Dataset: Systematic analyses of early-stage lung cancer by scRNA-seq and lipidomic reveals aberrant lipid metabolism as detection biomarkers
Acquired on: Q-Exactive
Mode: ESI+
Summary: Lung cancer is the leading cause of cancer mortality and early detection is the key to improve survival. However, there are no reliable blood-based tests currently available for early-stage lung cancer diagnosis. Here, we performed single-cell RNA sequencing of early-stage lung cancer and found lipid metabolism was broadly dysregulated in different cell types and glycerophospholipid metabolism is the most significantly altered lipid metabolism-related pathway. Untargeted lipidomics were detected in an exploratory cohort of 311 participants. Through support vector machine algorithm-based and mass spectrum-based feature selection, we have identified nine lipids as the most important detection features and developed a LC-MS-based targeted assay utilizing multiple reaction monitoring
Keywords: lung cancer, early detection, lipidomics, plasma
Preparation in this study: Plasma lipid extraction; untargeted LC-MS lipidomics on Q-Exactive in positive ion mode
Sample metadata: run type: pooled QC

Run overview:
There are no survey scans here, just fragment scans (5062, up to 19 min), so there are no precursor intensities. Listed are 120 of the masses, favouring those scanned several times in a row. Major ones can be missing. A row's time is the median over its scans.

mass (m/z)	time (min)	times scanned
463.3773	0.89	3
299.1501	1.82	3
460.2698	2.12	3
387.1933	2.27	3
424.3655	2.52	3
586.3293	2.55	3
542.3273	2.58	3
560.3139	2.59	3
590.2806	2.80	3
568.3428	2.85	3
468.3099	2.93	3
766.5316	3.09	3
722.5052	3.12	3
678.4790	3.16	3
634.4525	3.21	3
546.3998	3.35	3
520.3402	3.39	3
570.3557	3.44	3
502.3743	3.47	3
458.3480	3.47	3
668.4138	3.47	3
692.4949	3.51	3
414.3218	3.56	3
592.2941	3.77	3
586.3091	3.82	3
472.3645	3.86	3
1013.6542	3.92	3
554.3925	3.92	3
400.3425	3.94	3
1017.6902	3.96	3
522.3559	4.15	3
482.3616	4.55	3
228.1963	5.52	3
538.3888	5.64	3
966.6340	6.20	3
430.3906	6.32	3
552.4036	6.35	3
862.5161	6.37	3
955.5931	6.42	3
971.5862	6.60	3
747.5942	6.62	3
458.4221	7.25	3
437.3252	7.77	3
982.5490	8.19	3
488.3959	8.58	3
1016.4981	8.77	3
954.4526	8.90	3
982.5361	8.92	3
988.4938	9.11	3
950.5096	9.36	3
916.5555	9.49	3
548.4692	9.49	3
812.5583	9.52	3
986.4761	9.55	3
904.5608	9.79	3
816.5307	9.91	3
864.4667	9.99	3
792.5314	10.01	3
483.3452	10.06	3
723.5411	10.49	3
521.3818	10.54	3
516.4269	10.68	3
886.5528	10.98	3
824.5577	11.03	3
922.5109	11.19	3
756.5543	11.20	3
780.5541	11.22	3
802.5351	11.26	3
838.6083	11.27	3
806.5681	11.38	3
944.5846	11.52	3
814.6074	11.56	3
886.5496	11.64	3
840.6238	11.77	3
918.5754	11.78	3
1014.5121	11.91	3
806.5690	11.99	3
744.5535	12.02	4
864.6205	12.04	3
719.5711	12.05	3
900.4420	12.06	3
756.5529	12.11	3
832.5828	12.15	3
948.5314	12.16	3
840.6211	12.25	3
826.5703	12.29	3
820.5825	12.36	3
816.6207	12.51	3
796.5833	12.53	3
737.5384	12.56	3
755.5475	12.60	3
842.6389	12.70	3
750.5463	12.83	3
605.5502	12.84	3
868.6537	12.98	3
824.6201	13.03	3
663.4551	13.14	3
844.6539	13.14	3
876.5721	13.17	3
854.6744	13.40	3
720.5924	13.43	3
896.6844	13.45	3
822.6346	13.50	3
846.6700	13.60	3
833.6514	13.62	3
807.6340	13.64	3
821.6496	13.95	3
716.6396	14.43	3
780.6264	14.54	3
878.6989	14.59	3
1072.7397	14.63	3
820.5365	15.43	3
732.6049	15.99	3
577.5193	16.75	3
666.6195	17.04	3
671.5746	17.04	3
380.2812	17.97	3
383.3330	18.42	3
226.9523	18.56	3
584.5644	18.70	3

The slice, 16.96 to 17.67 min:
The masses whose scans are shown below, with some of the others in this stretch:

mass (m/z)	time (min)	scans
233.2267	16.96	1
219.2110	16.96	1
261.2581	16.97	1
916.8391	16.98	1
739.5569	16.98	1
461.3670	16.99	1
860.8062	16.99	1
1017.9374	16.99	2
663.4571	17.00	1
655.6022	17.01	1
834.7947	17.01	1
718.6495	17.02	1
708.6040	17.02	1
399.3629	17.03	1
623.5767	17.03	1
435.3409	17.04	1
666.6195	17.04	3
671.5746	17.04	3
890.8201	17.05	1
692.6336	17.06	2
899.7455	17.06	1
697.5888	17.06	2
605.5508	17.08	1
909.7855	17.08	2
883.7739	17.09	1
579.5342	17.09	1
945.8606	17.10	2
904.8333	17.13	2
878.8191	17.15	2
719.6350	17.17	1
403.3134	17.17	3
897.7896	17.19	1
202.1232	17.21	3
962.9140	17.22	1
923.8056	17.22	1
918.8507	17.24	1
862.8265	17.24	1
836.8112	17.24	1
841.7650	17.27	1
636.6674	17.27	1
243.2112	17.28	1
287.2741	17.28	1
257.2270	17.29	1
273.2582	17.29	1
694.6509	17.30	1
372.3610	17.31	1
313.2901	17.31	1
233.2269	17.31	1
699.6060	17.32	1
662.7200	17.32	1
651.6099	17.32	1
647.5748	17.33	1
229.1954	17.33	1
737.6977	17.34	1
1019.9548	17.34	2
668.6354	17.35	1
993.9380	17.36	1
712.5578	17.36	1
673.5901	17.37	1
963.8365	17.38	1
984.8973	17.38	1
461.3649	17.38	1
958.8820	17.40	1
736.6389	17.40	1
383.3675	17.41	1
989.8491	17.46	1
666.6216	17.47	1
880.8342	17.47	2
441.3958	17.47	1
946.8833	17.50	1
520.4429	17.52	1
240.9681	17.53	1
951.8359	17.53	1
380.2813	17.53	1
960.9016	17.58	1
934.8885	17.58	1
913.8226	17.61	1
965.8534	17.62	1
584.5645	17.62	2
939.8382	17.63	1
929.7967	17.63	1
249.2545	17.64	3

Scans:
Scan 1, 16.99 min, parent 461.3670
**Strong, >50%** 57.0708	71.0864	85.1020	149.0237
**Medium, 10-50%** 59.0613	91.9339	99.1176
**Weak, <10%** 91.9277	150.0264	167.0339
Tentatively CC(C)CCCCCCCCOC(=O)c1ccccc1C(=O)OCCCCCCCC(C)C or a related isomer (C29H48O4, [M+H]+). Estimated probability 0.51. Likely class: Benzene and substituted derivatives.
Candidates for C29H48O4 [M+H]+, with the chance of each: CC(C)CCCCCCCCOC(=O)c1ccccc1C(=O)OCCCCCCCC(C)C: 8% | 1-O-decyl 2-O-undecyl benzene-1,2-dicarboxylate, CCCCCCCCCCCOC(=O)c1ccccc1C(=O)OCCCCCCCCCC: 8% | CC(C)CCCCCCCCCCOC(=O)c1ccccc1C(=O)OCCCCCC(C)C: 5% | 1-O-decyl 2-O-(9-methyldecyl) benzene-1,2-dicarboxylate, CCCCCCCCCCOC(=O)c1ccccc1C(=O)OCCCCCCCCC(C)C: 4% | 2-O-(8-methylnonyl) 1-O-undecyl benzene-1,2-dicarboxylate, CCCCCCCCCCCOC(=O)c1ccccc1C(=O)OCCCCCCCC(C)C: 3% | other: 72%
Annotated peaks: 167.0339 C8H7O4+ | 149.0237 C8H5O3+ | 99.1176 C7H15+ | 85.1020 C6H13+ | 71.0864 C5H11+ | 57.0708 C4H9+

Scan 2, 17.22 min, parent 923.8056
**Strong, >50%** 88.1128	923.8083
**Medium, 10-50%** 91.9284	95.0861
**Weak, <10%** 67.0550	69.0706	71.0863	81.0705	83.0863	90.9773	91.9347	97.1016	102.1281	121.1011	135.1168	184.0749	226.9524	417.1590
Tentative composition C58H108NaO6+. A better scan would help confirm this.

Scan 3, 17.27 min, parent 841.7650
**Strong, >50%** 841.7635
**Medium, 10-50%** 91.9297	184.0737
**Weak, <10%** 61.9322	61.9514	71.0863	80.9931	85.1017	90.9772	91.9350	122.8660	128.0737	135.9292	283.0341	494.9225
By mass alone: 85.1017 C6H13+, 71.0863 C5H11+.

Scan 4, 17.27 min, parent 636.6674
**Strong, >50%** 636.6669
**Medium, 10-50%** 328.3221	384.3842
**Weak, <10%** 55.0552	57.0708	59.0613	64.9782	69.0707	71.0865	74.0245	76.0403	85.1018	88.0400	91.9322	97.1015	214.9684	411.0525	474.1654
Candidate ion formulas, none certain: C42H86NO2+ 0.81. Under C42H86NO2+: assigned product ions: 384.3842 C24H50NO2+, 328.3221 C20H42NO2+, 97.1015 C7H13+, 88.0400 C3H6NO2+, 85.1018 C6H13+, 76.0403 C2H6NO2+, 74.0245 C2H4NO2+, 71.0865 C5H11+, 69.0707 C5H9+, 57.0708 C4H9+, 55.0552 C4H7+.

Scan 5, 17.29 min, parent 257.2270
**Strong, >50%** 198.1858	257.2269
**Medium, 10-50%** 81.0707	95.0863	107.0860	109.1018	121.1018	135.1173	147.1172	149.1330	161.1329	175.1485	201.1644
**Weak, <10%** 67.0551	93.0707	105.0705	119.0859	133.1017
The ion is C19H29+. Estimated probability 0.97.
Candidates, with the chance of each: CC12C=CCC1C1CC=C3CCCCC3(C)C1CC2 as [M+H]+: 21% | Androstenol, CC12C=CCC1C1CCC3CC(O)CCC3(C)C1CC2 as [M+H-H2O]+: 7% | Androstane-3,17-diol, CC12CCC3C(CCC4CC(O)CCC43C)C1CCC2O as [M+H-2H2O]+: 6% | CC12CCCC=C1CCC1C2CCC2(C)C(O)CCC12 as [M+H-H2O]+: 4% | other: 62%
Annotated peaks: 257.2269 C19H29+ (precursor) | 201.1644 C15H21+ (loss of C4H8) | 175.1485 C13H19+ (loss of C6H10) | 161.1329 C12H17+ (loss of C7H12) | 149.1330 C11H17+ (loss of C8H12) | 147.1172 C11H15+ (loss of C8H14) | 135.1173 C10H15+ (loss of C9H14) | 133.1017 C10H13+ (loss of C9H16) | 121.1018 C9H13+ (loss of C10H16) | 119.0859 C9H11+ (loss of C10H18) | 109.1018 C8H13+ (loss of C11H16) | 107.0860 C8H11+ (loss of C11H18) | 105.0705 C8H9+ (loss of C11H20) | 95.0863 C7H11+ (loss of C12H18) | 93.0707 C7H9+ (loss of C12H20) | 81.0707 C6H9+ (loss of C13H20) | 67.0551 C5H7+ (loss of C14H22)

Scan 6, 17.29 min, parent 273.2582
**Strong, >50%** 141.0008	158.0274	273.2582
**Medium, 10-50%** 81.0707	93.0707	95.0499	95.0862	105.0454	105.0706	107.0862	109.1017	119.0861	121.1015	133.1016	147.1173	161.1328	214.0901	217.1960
Tentative composition C20H33+. Estimated probability 0.74.
Annotated peaks: 273.2582 C20H33+ (precursor) | 217.1960 C16H25+ (loss of C4H8) | 161.1328 C12H17+ (loss of C8H16) | 147.1173 C11H15+ (loss of C9H18) | 133.1016 C10H13+ (loss of C10H20) | 121.1015 C9H13+ (loss of C11H20) | 119.0861 C9H11+ (loss of C11H22) | 109.1017 C8H13+ (loss of C12H20) | 107.0862 C8H11+ (loss of C12H22) | 105.0706 C8H9+ (loss of C12H24) | 95.0862 C7H11+ (loss of C13H22) | 93.0707 C7H9+ (loss of C13H24) | 81.0707 C6H9+ (loss of C14H24)

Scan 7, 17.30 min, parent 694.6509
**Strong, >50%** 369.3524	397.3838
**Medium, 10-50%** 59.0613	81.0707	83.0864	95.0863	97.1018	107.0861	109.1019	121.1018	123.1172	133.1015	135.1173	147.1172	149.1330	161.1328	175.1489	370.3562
Lipid: CE 20:2 (C47H80O2, [M+NH4]+).
Annotated peaks: 397.3838 C29H49+ | 369.3524 C27H45+ | 175.1489 C13H19+ | 161.1328 C12H17+ | 149.1330 C11H17+ | 147.1172 C11H15+ | 135.1173 C10H15+ | 133.1015 C10H13+ | 123.1172 C9H15+ | 121.1018 C9H13+ | 109.1019 C8H13+ | 107.0861 C8H11+ | 97.1018 C7H13+ | 95.0863 C7H11+ | 83.0864 C6H11+ | 81.0707 C6H9+

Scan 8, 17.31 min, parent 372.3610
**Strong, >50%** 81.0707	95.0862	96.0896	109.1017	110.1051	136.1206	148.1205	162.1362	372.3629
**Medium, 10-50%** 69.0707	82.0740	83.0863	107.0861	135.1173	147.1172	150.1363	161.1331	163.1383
By mass alone: 161.1331 C12H17+, 135.1173 C10H15+, 109.1017 C8H13+, 107.0861 C8H11+, 95.0862 C7H11+, 83.0863 C6H11+, 81.0707 C6H9+, 69.0707 C5H9+.

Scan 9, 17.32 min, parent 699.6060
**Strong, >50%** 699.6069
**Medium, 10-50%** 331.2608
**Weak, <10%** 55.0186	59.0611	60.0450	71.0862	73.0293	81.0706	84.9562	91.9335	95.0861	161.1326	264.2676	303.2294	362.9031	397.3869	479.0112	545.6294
Comes out with scan 7, and the two masses fit one molecule, C47H80O2, as [M+NH4]+ there and [M+Na]+ here. Likely the lipid CE 20:2 (C47H80O2, [M+Na]+). Estimated probability 0.71.
Annotated peaks: 699.6069 C47H80NaO2+ (precursor) | 397.3869 C29H49+ | 331.2608 C20H36NaO2+ | 303.2294 C18H32NaO2+ | 161.1326 C12H17+ | 95.0861 C7H11+ | 81.0706 C6H9+ | 73.0293 C3H5O2+ | 71.0862 C5H11+ | 55.0186 C3H3O+

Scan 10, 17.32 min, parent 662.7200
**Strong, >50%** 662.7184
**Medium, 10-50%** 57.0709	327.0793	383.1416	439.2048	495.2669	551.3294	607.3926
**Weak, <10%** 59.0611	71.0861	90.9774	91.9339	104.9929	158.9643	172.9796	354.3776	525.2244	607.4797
By mass alone: 71.0861 C5H11+, 59.0611 C2H7N2+, 57.0709 C4H9+.

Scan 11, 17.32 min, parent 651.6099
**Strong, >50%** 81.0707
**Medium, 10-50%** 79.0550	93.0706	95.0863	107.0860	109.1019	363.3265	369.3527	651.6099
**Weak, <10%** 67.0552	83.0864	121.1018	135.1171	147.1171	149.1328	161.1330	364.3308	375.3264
Tentatively the lipid CE 18:1 (C45H78O2, [M+H]+). Estimated probability 0.59.
Annotated peaks: 651.6099 C45H79O2+ (precursor) | 375.3264 C25H43O2+ | 369.3527 C27H45+ | 363.3265 C24H43O2+ | 161.1330 C12H17+ | 149.1328 C11H17+ | 147.1171 C11H15+ | 135.1171 C10H15+ | 121.1018 C9H13+ | 109.1019 C8H13+ | 107.0860 C8H11+ | 95.0863 C7H11+ | 93.0706 C7H9+ | 83.0864 C6H11+ | 81.0707 C6H9+ | 79.0550 C6H7+ | 67.0552 C5H7+

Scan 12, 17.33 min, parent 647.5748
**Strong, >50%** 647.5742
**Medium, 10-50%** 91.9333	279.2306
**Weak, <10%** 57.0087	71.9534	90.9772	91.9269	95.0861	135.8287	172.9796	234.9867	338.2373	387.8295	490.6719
The ion is C43H76NaO2+. A better scan would help confirm this.

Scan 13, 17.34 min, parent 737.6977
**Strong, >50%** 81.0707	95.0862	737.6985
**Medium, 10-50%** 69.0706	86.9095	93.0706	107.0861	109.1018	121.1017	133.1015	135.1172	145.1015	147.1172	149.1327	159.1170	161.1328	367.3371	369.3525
By mass alone: 145.1015 C11H13+, 135.1172 C10H15+, 133.1015 C10H13+, 121.1017 C9H13+, 109.1018 C8H13+, 107.0861 C8H11+, 95.0862 C7H11+, 93.0706 C7H9+, 81.0707 C6H9+, 69.0706 C5H9+.

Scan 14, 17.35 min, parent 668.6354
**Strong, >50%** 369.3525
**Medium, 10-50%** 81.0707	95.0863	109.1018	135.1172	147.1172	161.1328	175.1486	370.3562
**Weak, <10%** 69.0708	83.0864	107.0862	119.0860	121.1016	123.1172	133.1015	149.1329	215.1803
Appears at about the same time as scan 11, and together they fit one molecule, C45H78O2, as [M+H]+ there and [M+NH4]+ here. Level 3: CE 18:1 | C45H78O2 | [M+NH4]+. Double-bond position and branching are not determined.
Annotated peaks: 369.3525 C27H45+ | 215.1803 C16H23+ | 175.1486 C13H19+ | 161.1328 C12H17+ | 149.1329 C11H17+ | 147.1172 C11H15+ | 135.1172 C10H15+ | 133.1015 C10H13+ | 123.1172 C9H15+ | 121.1016 C9H13+ | 119.0860 C9H11+ | 109.1018 C8H13+ | 107.0862 C8H11+ | 95.0863 C7H11+ | 83.0864 C6H11+ | 81.0707 C6H9+ | 69.0708 C5H9+

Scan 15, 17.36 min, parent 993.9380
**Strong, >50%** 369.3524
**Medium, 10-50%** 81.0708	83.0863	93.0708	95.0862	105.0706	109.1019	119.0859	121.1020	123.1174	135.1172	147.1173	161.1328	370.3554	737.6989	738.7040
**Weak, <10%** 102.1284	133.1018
By mass alone: 147.1173 C11H15+, 135.1172 C10H15+, 133.1018 C10H13+, 123.1174 C9H15+, 121.1020 C9H13+, 119.0859 C9H11+, 109.1019 C8H13+, 105.0706 C8H9+, 102.1284 C6H16N+, 95.0862 C7H11+, 93.0708 C7H9+, 83.0863 C6H11+, 81.0708 C6H9+.

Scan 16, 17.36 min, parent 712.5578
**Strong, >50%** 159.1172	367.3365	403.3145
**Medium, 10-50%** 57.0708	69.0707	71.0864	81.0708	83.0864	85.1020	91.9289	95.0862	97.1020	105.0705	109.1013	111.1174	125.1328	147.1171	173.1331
By mass alone: 125.1328 C9H17+, 111.1174 C8H15+, 109.1013 C8H13+, 105.0705 C8H9+, 97.1020 C7H13+, 95.0862 C7H11+, 85.1020 C6H13+, 83.0864 C6H11+, 81.0708 C6H9+, 71.0864 C5H11+, 69.0707 C5H9+, 57.0708 C4H9+.

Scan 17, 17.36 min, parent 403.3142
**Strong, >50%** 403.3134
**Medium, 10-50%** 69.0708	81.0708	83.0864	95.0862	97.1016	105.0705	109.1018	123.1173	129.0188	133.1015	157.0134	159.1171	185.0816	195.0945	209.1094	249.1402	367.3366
By mass alone: 133.1015 C10H13+, 123.1173 C9H15+, 109.1018 C8H13+, 105.0705 C8H9+, 97.1016 C7H13+, 95.0862 C7H11+, 83.0864 C6H11+, 81.0708 C6H9+, 69.0708 C5H9+.

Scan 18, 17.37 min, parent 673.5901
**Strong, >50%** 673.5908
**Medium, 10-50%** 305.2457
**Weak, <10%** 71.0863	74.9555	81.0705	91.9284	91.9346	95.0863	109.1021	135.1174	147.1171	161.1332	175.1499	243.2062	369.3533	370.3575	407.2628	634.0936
Appears at about the same time as scan 14, and the two masses fit one molecule, C45H78O2, as [M+NH4]+ there and [M+Na]+ here. So this ion is probably C45H78NaO2+.
Annotated peaks: 673.5908 C45H78NaO2+ (precursor) | 305.2457 C18H34NaO2+ | 175.1499 C13H19+ | 161.1332 C12H17+ | 147.1171 C11H15+ | 135.1174 C10H15+ | 109.1021 C8H13+ | 95.0863 C7H11+ | 81.0705 C6H9+ | 71.0863 C5H11+

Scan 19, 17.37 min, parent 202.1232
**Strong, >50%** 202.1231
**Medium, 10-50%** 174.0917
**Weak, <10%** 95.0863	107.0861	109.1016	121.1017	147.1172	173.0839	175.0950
Likely formula C13H15NO ([M+H]+, ion C13H16NO+). Estimated probability 0.84. Likely class: Quinolines and derivatives.
Candidates for C13H15NO [M+H]+, with the chance of each: 6-ethoxy-2,4-dimethylquinoline, CCOc1ccc2nc(C)cc(C)c2c1: 45% | other: 55%
Annotated peaks: 202.1231 C13H16NO+ (precursor) | 174.0917 C11H12NO+ (loss of C2H4) | 147.1172 C11H15+ (loss of C2HNO) | 107.0861 C8H11+ (loss of C5H5NO) | 95.0863 C7H11+ (loss of C6H5NO)

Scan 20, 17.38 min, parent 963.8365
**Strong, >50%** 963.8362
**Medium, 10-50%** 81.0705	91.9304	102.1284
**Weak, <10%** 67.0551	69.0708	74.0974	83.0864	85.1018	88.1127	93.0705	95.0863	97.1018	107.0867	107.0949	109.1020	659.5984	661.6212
Tentative composition C61H112NaO6+.

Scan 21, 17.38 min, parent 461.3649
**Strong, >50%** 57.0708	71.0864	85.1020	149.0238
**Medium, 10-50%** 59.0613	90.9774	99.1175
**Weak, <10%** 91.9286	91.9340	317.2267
Tentatively CC(C)CCCCCCCCOC(=O)c1ccccc1C(=O)OCCCCCCCC(C)C or a related isomer (C29H48O4, [M+H]+). Estimated probability 0.51. Likely class: Benzene and substituted derivatives.
Candidates for C29H48O4 [M+H]+, with the chance of each: CC(C)CCCCCCCCOC(=O)c1ccccc1C(=O)OCCCCCCCC(C)C: 8% | 1-O-decyl 2-O-undecyl benzene-1,2-dicarboxylate, CCCCCCCCCCCOC(=O)c1ccccc1C(=O)OCCCCCCCCCC: 8% | CC(C)CCCCCCCCCCOC(=O)c1ccccc1C(=O)OCCCCCC(C)C: 5% | 1-O-decyl 2-O-(9-methyldecyl) benzene-1,2-dicarboxylate, CCCCCCCCCCOC(=O)c1ccccc1C(=O)OCCCCCCCCC(C)C: 4% | 2-O-(8-methylnonyl) 1-O-undecyl benzene-1,2-dicarboxylate, CCCCCCCCCCCOC(=O)c1ccccc1C(=O)OCCCCCCCC(C)C: 3% | other: 72%
Annotated peaks: 149.0238 C8H5O3+ | 99.1175 C7H15+ | 85.1020 C6H13+ | 71.0864 C5H11+ | 57.0708 C4H9+

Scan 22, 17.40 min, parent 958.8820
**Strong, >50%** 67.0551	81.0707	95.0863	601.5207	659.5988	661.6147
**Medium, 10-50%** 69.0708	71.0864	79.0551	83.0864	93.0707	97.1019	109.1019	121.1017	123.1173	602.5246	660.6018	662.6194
triacylglycerol; TG 58:3; C61H112O6; [M+NH4]+.
Annotated peaks: 661.6147 C43H81O4+ | 659.5988 C43H79O4+ | 601.5207 C39H69O4+ | 123.1173 C9H15+ | 121.1017 C9H13+ | 109.1019 C8H13+ | 97.1019 C7H13+ | 95.0863 C7H11+ | 93.0707 C7H9+ | 83.0864 C6H11+ | 81.0707 C6H9+ | 79.0551 C6H7+ | 71.0864 C5H11+ | 69.0708 C5H9+ | 67.0551 C5H7+

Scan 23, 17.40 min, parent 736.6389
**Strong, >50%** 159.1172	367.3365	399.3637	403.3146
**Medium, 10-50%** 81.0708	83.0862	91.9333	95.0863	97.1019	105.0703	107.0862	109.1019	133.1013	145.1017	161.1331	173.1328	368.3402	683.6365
By mass alone: 161.1331 C12H17+, 145.1017 C11H13+, 109.1019 C8H13+, 107.0862 C8H11+, 105.0703 C8H9+, 97.1019 C7H13+, 95.0863 C7H11+, 83.0862 C6H11+, 81.0708 C6H9+.

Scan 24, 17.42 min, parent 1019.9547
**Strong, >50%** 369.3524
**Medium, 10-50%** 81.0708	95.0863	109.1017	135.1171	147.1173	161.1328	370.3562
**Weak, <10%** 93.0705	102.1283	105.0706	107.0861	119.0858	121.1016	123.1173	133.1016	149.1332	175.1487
Tentatively CC(C)CCCC(C)C1CCC2C3CC=C4CC(CCCCCCCCC=CCCCCCCCC(=O)OC5CCC6(C)C(=CCC7C6CCC6(C)C(C(C)CCCC(C)C)CCC76)C5)CCC4(C)C3CCC12C or a related isomer (C72H122O2, [M+H]+). A better scan would help confirm this. Estimated probability 0.63.
Annotated peaks: 369.3524 C27H45+ | 175.1487 C13H19+ | 161.1328 C12H17+ | 149.1332 C11H17+ | 147.1173 C11H15+ | 135.1171 C10H15+ | 133.1016 C10H13+ | 123.1173 C9H15+ | 121.1016 C9H13+ | 119.0858 C9H11+ | 109.1017 C8H13+ | 107.0861 C8H11+ | 105.0706 C8H9+ | 95.0863 C7H11+ | 93.0705 C7H9+ | 81.0708 C6H9+

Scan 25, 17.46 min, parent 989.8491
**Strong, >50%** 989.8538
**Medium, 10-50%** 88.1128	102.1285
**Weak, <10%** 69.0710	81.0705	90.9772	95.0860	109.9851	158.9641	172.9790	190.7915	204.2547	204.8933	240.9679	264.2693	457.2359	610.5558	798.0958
The ion is C63H114NaO6+. This ion alone may not settle the call.

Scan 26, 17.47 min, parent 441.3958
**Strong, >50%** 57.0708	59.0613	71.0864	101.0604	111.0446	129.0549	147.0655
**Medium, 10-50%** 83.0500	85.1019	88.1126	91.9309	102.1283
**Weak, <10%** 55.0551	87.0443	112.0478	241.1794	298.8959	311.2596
Likely formula C27H52O4 ([M+H]+, ion C27H53O4+). Estimated probability 0.90. Likely class: Fatty Acyls.
Candidates for C27H52O4 [M+H]+, with the chance of each: CCCCCCCCCCCCCOC(=O)CCCCC(=O)OCCCCCCCC (in silico): 14% | other: 86%
Annotated peaks: 311.2596 C19H35O3+ (loss of C8H18O) | 147.0655 C6H11O4+ | 129.0549 C6H9O3+ | 111.0446 C6H7O2+ | 101.0604 C5H9O2+ | 87.0443 C4H7O2+ | 85.1019 C6H13+ | 83.0500 C5H7O+ | 71.0864 C5H11+ | 57.0708 C4H9+ | 55.0551 C4H7+

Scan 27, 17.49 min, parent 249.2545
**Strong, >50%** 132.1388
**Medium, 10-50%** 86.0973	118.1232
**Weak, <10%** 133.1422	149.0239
By mass alone: 132.1388 C7H18NO+, 118.1232 C6H16NO+.

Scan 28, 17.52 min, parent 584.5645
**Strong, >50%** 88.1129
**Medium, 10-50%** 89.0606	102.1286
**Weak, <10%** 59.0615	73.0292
By mass alone: 102.1286 C6H16N+, 89.0606 C4H9O2+, 88.1129 C5H14N+, 73.0292 C3H5O2+. Candidate ion formulas, none certain: C36H74NO4+ 0.71.

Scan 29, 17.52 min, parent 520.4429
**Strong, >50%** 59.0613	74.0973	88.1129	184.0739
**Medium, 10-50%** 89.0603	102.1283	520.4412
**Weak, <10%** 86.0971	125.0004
By mass alone: 102.1283 C6H16N+, 89.0603 C4H9O2+, 88.1129 C5H14N+, 86.0971 C5H12N+, 74.0973 C4H12N+, 59.0613 C2H7N2+.

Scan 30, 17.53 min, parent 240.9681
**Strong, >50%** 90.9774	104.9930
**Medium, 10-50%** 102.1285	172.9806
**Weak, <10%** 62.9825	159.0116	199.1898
Probably not a sample metabolite as such: salt cluster ion, C4H5O6Na4+. Estimated probability 0.97.

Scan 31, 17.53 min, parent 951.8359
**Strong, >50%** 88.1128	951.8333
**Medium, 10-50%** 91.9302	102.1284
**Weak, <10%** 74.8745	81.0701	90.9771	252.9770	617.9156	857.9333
The ion is C60H112NaO6+. This ion alone may not settle the call. Some main peaks are unassigned, so the spectrum may be mixed.

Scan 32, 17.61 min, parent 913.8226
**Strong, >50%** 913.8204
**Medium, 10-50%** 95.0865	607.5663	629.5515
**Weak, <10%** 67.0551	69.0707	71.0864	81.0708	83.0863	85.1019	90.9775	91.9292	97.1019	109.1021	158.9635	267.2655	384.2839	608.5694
Tentative composition C57H110NaO6+.
Annotated peaks: 913.8204 C57H110NaO6+ (precursor) | 629.5515 C39H74NaO4+ | 109.1021 C8H13+ | 97.1019 C7H13+ | 95.0865 C7H11+ | 85.1019 C6H13+ | 83.0863 C6H11+ | 81.0708 C6H9+ | 71.0864 C5H11+ | 69.0707 C5H9+ | 67.0551 C5H7+

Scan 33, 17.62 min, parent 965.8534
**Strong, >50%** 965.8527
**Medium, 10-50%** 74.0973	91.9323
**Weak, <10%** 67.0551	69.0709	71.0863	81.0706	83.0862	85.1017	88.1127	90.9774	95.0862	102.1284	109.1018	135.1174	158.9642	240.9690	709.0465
The ion is C61H114NaO6+. This ion alone may not settle the call.

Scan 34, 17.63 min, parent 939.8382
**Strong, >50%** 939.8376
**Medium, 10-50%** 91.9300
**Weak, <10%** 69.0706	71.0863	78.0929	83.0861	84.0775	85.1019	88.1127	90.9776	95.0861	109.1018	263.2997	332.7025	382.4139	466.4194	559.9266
Tentative composition C56H111N2O8+. A better scan would help confirm this.

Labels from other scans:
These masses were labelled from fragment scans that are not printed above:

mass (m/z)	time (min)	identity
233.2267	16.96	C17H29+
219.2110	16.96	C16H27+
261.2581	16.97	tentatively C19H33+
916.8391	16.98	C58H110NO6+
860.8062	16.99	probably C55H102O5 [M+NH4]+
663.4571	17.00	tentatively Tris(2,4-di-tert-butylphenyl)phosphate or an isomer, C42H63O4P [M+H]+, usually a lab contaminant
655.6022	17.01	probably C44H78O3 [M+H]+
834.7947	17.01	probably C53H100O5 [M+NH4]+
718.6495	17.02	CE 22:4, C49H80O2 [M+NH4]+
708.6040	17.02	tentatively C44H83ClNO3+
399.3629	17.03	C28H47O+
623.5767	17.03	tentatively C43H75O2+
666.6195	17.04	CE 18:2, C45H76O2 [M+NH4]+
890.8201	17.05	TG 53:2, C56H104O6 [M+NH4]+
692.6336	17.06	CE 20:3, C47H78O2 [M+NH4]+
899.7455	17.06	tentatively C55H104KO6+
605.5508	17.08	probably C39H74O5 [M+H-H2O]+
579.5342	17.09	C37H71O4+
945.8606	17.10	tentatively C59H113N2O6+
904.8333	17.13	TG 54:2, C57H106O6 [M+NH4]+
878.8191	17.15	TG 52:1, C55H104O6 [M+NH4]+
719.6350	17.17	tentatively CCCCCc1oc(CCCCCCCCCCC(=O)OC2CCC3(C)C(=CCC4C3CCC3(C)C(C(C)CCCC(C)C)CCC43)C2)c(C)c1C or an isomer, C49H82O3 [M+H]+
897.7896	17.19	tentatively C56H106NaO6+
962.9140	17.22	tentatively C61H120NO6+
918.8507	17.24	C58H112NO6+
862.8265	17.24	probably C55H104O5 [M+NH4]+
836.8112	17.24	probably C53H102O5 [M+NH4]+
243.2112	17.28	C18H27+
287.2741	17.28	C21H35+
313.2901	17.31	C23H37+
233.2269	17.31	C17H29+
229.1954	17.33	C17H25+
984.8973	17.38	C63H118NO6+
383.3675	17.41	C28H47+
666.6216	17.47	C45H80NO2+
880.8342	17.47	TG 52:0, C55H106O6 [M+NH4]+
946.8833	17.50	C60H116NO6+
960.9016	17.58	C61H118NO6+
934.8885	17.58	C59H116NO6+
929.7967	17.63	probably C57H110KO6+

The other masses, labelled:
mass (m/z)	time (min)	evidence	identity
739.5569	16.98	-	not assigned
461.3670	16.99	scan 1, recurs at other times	tentatively CC(C)CCCCCCCCOC(=O)c1ccccc1C(=O)OCCCCCCCC(C)C or an isomer, C29H48O4 [M+H]+, usually a lab contaminant (perhaps background, or a peak's tail)
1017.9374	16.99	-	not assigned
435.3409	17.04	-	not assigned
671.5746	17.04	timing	probably [M+Na]+ of the molecule that gives 666.6195 (CE 18:2)
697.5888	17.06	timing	probably [M+Na]+ of the molecule that gives 692.6336 (CE 20:3)
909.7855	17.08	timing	probably [M+Na]+ of the molecule that gives 904.8333 (TG 54:2)
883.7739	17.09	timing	probably [M+Na]+ of the molecule that gives 878.8191 (TG 52:1)
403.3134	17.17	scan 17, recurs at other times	not assigned (perhaps background, or a peak's tail)
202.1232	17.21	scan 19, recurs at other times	probably C13H15NO [M+H]+ (perhaps background, or a peak's tail)
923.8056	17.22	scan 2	tentatively C58H108NaO6+
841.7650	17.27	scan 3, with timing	probably [M+Na]+ of the molecule that gives 836.8112 (C53H102O5)
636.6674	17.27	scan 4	not assigned
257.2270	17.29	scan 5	C19H29+
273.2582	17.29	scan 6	tentatively C20H33+
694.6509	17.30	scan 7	CE 20:2, C47H80O2 [M+NH4]+
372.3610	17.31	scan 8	not assigned
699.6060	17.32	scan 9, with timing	probably [M+Na]+ of the molecule that gives 694.6509 (CE 20:2)
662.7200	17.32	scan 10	not assigned
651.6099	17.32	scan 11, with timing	probably [M+H]+ of the molecule that gives 668.6354 (CE 18:1)
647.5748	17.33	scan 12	probably C43H76NaO2+
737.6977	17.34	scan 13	not assigned
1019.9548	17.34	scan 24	tentatively CC(C)CCCC(C)C1CCC2C3CC=C4CC(CCCCCCCCC=CCCCCCCCC(=O)OC5CCC6(C)C(=CCC7C6CCC6(C)C(C(C)CCCC(C)C)CCC76)C5)CCC4(C)C3CCC12C or an isomer, C72H122O2 [M+H]+
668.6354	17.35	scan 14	CE 18:1, C45H78O2 [M+NH4]+
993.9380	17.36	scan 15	not assigned
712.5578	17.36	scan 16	not assigned
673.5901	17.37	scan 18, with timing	probably [M+Na]+ of the molecule that gives 668.6354 (CE 18:1)
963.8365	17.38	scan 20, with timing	probably [M+Na]+ of the molecule that gives 958.8820 (TG 58:3)
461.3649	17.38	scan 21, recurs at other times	tentatively CC(C)CCCCCCCCOC(=O)c1ccccc1C(=O)OCCCCCCCC(C)C or an isomer, C29H48O4 [M+H]+, usually a lab contaminant (perhaps background, or a peak's tail)
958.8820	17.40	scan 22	TG 58:3, C61H112O6 [M+NH4]+
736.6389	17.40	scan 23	not assigned
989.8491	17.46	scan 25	probably C63H114NaO6+
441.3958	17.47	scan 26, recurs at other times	probably C27H52O4 [M+H]+ (perhaps background, or a peak's tail)
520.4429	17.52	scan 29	not assigned
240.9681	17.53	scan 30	probably a salt cluster ion
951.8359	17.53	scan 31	probably C60H112NaO6+ (the spectrum may be mixed)
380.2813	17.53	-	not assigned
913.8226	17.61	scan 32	tentatively C57H110NaO6+
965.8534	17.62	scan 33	probably C61H114NaO6+
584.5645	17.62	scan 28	not assigned
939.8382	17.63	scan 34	tentatively C56H111N2O8+
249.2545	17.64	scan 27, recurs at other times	not assigned (perhaps background, or a peak's tail)

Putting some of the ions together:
- At 17.04 min, 2 masses probably come from one molecule, CE 18:2 (C45H76O2): 666.6195 [M+NH4]+ and 671.5746 [M+Na]+.
- At 17.06 min, 2 masses probably come from one molecule, CE 20:3 (C47H78O2): 692.6336 [M+NH4]+ and 697.5888 [M+Na]+.
- At 17.13 min, 2 masses probably come from one molecule, TG 54:2 (C57H106O6): 904.8333 [M+NH4]+ and 909.7855 [M+Na]+.
- At 17.15 min, 2 masses probably come from one molecule, TG 52:1 (C55H104O6): 878.8191 [M+NH4]+ and 883.7739 [M+Na]+.
- At 17.24 min, 2 masses probably come from one molecule, C53H102O5: 836.8112 [M+NH4]+ and 841.7650 [M+Na]+.
- At 17.30 min, 2 masses probably come from one molecule, CE 20:2 (C47H80O2): 694.6509 [M+NH4]+ and 699.6060 [M+Na]+.
- At 17.35 min, 3 masses probably come from one molecule, CE 18:1 (C45H78O2): 668.6354 [M+NH4]+, 651.6099 [M+H]+ and 673.5901 [M+Na]+.
- At 17.40 min, 2 masses probably come from one molecule, TG 58:3 (C61H112O6): 958.8820 [M+NH4]+ and 963.8365 [M+Na]+.